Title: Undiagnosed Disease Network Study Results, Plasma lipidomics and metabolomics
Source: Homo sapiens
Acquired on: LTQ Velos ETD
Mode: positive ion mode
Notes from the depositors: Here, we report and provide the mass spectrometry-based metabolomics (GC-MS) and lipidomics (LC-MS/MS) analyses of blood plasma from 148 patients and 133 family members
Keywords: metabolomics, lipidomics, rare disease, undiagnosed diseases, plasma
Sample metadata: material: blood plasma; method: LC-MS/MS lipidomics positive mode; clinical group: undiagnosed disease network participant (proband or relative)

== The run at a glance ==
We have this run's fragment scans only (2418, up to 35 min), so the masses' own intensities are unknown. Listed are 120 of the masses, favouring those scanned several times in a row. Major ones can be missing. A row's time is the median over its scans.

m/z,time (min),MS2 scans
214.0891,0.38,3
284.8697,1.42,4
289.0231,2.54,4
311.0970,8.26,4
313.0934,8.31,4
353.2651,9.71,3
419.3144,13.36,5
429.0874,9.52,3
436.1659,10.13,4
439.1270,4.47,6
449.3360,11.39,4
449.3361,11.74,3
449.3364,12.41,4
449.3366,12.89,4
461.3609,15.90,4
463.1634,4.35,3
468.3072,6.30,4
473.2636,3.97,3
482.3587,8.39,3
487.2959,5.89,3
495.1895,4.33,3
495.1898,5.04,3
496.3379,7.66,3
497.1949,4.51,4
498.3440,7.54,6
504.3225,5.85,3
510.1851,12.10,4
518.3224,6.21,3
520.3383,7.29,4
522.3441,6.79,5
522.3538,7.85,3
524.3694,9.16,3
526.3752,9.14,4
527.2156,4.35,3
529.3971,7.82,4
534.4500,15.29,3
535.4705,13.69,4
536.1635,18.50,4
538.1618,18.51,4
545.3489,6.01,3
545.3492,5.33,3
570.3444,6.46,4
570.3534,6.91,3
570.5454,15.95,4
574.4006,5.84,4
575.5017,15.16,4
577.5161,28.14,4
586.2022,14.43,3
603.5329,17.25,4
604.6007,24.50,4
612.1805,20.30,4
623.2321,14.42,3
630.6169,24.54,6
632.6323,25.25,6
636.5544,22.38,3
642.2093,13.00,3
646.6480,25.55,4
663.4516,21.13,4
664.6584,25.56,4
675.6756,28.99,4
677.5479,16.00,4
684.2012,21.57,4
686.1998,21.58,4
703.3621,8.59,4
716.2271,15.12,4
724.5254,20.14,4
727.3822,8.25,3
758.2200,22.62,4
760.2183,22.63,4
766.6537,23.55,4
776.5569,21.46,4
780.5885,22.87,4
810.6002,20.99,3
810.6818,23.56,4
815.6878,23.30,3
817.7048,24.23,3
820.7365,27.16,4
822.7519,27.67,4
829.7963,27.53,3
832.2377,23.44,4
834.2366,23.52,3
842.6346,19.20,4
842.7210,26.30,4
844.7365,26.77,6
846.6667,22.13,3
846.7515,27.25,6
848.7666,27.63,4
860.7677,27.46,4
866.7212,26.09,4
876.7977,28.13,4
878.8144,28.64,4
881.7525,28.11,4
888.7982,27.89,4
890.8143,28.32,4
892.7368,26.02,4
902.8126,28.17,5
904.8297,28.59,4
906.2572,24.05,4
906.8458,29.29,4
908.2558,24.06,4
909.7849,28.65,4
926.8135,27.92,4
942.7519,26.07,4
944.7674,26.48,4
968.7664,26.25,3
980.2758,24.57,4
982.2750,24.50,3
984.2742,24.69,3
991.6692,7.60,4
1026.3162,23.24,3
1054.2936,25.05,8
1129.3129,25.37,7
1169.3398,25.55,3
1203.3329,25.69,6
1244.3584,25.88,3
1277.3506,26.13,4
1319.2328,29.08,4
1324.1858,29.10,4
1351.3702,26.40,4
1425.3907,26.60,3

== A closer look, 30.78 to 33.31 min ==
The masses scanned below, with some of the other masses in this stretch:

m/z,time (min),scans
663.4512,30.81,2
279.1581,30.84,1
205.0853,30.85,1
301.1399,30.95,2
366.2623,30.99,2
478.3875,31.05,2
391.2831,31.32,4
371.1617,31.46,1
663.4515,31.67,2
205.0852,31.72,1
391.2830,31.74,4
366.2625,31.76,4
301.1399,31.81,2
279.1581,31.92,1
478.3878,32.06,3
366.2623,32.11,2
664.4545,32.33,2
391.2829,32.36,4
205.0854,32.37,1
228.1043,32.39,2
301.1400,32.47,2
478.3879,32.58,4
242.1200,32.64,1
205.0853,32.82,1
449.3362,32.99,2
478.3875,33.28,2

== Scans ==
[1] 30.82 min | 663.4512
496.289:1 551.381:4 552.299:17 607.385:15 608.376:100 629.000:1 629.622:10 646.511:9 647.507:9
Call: The ion is C42H64O4P+. A better scan would help confirm this. Much of the strong signal is not assigned to this ion.

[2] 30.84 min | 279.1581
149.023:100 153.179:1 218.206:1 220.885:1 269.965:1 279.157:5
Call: Ion C16H23O4+, likely [M+H]+ of C16H22O4; structure open.
Fragment ions:
  m/z 149.023 C8H5O3+
  m/z 279.157 C16H23O4+ precursor
Ranked candidates for C16H22O4 [M+H]+:
  27% Dibutyl phthalate, CCCCOC(=O)c1ccccc1C(=O)OCCCC
  7% Octyl hydrogen phthalate, CCCCCCCCOC(=O)c1ccccc1C(=O)O
  7% Diisobutyl phthalate, CC(C)COC(=O)c1ccccc1C(=O)OCC(C)C
  59% something else

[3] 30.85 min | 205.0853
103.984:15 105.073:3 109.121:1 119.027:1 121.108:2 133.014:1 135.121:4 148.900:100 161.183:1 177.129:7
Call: Tentative composition C12H13O3+. A better scan would help confirm this. Much of the strong signal is not assigned to this ion.

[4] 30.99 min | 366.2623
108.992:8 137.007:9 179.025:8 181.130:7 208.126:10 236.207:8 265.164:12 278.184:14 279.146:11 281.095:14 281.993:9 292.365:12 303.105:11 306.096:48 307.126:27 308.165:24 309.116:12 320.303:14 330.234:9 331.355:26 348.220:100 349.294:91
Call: Tentative composition C21H36NO4+. A better scan would help confirm this. Much of the strong signal is not assigned to this ion.

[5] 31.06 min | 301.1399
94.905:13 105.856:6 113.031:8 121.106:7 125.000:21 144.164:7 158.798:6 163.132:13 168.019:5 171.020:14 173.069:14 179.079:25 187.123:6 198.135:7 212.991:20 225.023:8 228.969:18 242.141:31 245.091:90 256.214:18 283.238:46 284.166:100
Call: Tentative composition C16H22NaO4+. A better scan would help confirm this.

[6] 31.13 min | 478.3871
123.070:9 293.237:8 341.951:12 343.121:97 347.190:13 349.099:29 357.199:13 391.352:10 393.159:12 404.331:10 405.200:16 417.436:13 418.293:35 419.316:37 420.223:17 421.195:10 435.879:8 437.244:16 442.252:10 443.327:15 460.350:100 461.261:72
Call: Tentative composition C29H52NO4+. Much of the strong signal is not assigned to this ion.

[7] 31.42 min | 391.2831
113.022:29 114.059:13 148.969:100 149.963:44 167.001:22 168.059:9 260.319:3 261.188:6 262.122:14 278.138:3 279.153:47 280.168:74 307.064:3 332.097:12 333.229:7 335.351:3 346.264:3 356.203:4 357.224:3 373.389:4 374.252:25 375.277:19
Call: Tentative composition C24H39O4+. Much of the strong signal is not assigned to this ion.

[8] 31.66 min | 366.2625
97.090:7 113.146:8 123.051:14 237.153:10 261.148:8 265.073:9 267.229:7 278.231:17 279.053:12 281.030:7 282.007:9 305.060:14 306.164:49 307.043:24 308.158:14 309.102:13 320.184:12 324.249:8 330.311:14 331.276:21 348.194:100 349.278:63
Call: Tentative composition C21H36NO4+. Much of the strong signal is not assigned to this ion.

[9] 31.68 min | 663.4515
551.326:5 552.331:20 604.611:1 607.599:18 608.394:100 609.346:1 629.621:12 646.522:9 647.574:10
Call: The ion is C42H64O4P+. A better scan would help confirm this.

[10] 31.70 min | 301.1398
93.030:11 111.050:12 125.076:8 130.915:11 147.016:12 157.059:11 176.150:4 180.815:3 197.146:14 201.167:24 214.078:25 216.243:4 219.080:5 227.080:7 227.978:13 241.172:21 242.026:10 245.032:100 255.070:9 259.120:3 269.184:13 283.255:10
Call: Tentative composition C16H22NaO4+. A better scan would help confirm this.

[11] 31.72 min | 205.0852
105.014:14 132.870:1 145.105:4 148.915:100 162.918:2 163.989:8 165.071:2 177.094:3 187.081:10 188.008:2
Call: Tentative composition C12H13O3+. A better scan would help confirm this. Much of the strong signal is not assigned to this ion.

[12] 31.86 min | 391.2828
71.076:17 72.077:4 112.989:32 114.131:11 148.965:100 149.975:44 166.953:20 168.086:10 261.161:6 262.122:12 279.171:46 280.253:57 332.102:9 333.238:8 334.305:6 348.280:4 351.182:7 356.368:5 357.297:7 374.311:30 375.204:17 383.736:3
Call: Tentative composition C24H39O4+. A better scan would help confirm this. Much of the strong signal is not assigned to this ion.

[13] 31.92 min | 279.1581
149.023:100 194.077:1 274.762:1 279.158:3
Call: Ion C16H23O4+, likely [M+H]+ of C16H22O4; structure open.
Fragment ions:
  m/z 149.023 C8H5O3+
  m/z 279.158 C16H23O4+ precursor
Ranked candidates for C16H22O4 [M+H]+:
  27% Dibutyl phthalate, CCCCOC(=O)c1ccccc1C(=O)OCCCC
  6% Octyl hydrogen phthalate, CCCCCCCCOC(=O)c1ccccc1C(=O)O
  6% Diisobutyl phthalate, CC(C)COC(=O)c1ccccc1C(=O)OCC(C)C
  61% something else

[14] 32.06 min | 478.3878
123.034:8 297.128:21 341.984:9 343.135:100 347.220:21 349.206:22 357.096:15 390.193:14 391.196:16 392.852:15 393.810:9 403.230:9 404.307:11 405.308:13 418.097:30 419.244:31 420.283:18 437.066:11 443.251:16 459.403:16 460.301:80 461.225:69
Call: Tentative composition C29H52NO4+. Much of the strong signal is not assigned to this ion.

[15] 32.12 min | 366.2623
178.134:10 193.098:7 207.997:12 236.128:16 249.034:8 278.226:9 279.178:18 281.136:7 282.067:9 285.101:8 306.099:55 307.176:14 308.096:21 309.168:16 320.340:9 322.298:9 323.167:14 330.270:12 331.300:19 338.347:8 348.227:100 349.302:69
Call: Tentative composition C21H36NO4+. Much of the strong signal is not assigned to this ion.

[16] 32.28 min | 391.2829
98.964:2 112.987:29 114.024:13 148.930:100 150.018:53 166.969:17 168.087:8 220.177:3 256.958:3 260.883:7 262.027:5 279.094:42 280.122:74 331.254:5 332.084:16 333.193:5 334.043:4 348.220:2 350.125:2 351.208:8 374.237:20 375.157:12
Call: The ion is C24H39O4+. A better scan would help confirm this. Much of the strong signal is not assigned to this ion.

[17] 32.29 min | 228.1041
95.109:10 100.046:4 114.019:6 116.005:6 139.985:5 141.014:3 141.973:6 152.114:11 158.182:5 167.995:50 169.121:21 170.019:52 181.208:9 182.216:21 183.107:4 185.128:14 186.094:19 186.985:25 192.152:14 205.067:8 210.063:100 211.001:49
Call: Neutral losses: C2H2O to 186.094.

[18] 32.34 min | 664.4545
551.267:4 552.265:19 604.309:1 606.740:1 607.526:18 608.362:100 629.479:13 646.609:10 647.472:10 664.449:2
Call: Tentative composition C42H64O4P+. What was isolated is the M+1 isotope of that ion.

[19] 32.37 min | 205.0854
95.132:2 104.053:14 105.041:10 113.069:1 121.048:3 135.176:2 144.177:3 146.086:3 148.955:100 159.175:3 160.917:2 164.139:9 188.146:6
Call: The ion is C12H13O3+. A better scan would help confirm this. Much of the strong signal is not assigned to this ion.

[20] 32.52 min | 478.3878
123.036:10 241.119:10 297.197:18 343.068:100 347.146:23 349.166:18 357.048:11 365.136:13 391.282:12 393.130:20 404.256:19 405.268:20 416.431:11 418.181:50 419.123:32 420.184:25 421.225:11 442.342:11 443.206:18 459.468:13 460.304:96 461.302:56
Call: Tentative composition C29H52NO4+. A better scan would help confirm this. Much of the strong signal is not assigned to this ion.

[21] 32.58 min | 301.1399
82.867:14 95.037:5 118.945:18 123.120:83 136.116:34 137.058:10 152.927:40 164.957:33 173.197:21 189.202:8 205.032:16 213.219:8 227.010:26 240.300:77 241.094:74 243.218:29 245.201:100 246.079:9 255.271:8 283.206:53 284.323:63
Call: Tentative composition C16H22NaO4+. A better scan would help confirm this.

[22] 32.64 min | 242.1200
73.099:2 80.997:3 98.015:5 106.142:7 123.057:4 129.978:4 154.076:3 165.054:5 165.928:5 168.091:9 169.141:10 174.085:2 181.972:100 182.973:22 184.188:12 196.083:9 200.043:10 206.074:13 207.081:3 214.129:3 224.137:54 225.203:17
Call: Tentative composition C12H20NO2S+. A better scan would help confirm this. Much of the strong signal is not assigned to this ion.

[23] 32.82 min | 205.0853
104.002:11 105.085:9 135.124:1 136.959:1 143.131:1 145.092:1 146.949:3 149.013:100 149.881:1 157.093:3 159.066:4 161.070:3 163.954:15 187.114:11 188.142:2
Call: The ion is C12H13O3+. A better scan would help confirm this. Much of the strong signal is not assigned to this ion.

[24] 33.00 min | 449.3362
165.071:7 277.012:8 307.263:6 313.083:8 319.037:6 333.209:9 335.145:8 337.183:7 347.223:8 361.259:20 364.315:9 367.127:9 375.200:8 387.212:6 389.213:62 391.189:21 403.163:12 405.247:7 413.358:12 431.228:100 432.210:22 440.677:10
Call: Tentative composition C26H45N2O4+. A better scan would help confirm this. Much of the strong signal is not assigned to this ion.

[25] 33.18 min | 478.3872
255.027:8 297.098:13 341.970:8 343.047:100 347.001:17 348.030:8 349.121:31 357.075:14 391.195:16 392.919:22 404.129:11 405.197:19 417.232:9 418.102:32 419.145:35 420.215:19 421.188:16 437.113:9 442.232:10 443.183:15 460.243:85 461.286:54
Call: Tentative composition C29H52NO4+. Much of the strong signal is not assigned to this ion.

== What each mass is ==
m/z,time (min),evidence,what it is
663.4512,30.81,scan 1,probably C42H64O4P+ (the spectrum may be mixed)
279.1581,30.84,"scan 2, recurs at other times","probably C16H22O4 [M+H]+ (perhaps background, or a peak's tail)"
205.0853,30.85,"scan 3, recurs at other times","tentatively C12H13O3+ (the spectrum may be mixed) (perhaps background, or a peak's tail)"
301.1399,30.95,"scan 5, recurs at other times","tentatively C16H22NaO4+ (perhaps background, or a peak's tail)"
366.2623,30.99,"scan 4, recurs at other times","tentatively C21H36NO4+ (the spectrum may be mixed) (perhaps background, or a peak's tail)"
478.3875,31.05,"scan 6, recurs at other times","tentatively C29H52NO4+ (the spectrum may be mixed) (perhaps background, or a peak's tail)"
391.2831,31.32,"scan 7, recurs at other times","tentatively C24H39O4+ (the spectrum may be mixed) (perhaps background, or a peak's tail)"
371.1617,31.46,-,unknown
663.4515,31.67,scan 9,probably C42H64O4P+
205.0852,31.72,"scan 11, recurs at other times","tentatively C12H13O3+ (the spectrum may be mixed) (perhaps background, or a peak's tail)"
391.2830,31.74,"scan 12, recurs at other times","tentatively C24H39O4+ (the spectrum may be mixed) (perhaps background, or a peak's tail)"
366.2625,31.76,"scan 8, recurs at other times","tentatively C21H36NO4+ (the spectrum may be mixed) (perhaps background, or a peak's tail)"
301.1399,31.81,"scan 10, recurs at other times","tentatively C16H22NaO4+ (perhaps background, or a peak's tail)"
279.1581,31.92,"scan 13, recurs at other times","probably C16H22O4 [M+H]+ (perhaps background, or a peak's tail)"
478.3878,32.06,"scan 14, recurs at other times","tentatively C29H52NO4+ (the spectrum may be mixed) (perhaps background, or a peak's tail)"
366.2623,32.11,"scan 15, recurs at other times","tentatively C21H36NO4+ (the spectrum may be mixed) (perhaps background, or a peak's tail)"
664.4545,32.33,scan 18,perhaps an isotope peak of C42H64O4P+
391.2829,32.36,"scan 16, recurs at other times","probably C24H39O4+ (the spectrum may be mixed) (perhaps background, or a peak's tail)"
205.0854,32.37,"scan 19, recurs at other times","probably C12H13O3+ (the spectrum may be mixed) (perhaps background, or a peak's tail)"
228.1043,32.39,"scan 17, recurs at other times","unknown (perhaps background, or a peak's tail)"
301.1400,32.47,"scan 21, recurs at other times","tentatively C16H22NaO4+ (perhaps background, or a peak's tail)"
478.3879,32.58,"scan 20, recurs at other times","tentatively C29H52NO4+ (the spectrum may be mixed) (perhaps background, or a peak's tail)"
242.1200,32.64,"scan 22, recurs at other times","tentatively C12H20NO2S+ (the spectrum may be mixed) (perhaps background, or a peak's tail)"
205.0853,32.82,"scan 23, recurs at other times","probably C12H13O3+ (the spectrum may be mixed) (perhaps background, or a peak's tail)"
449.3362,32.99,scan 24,tentatively C26H45N2O4+ (the spectrum may be mixed)
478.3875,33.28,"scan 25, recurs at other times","tentatively C29H52NO4+ (the spectrum may be mixed) (perhaps background, or a peak's tail)"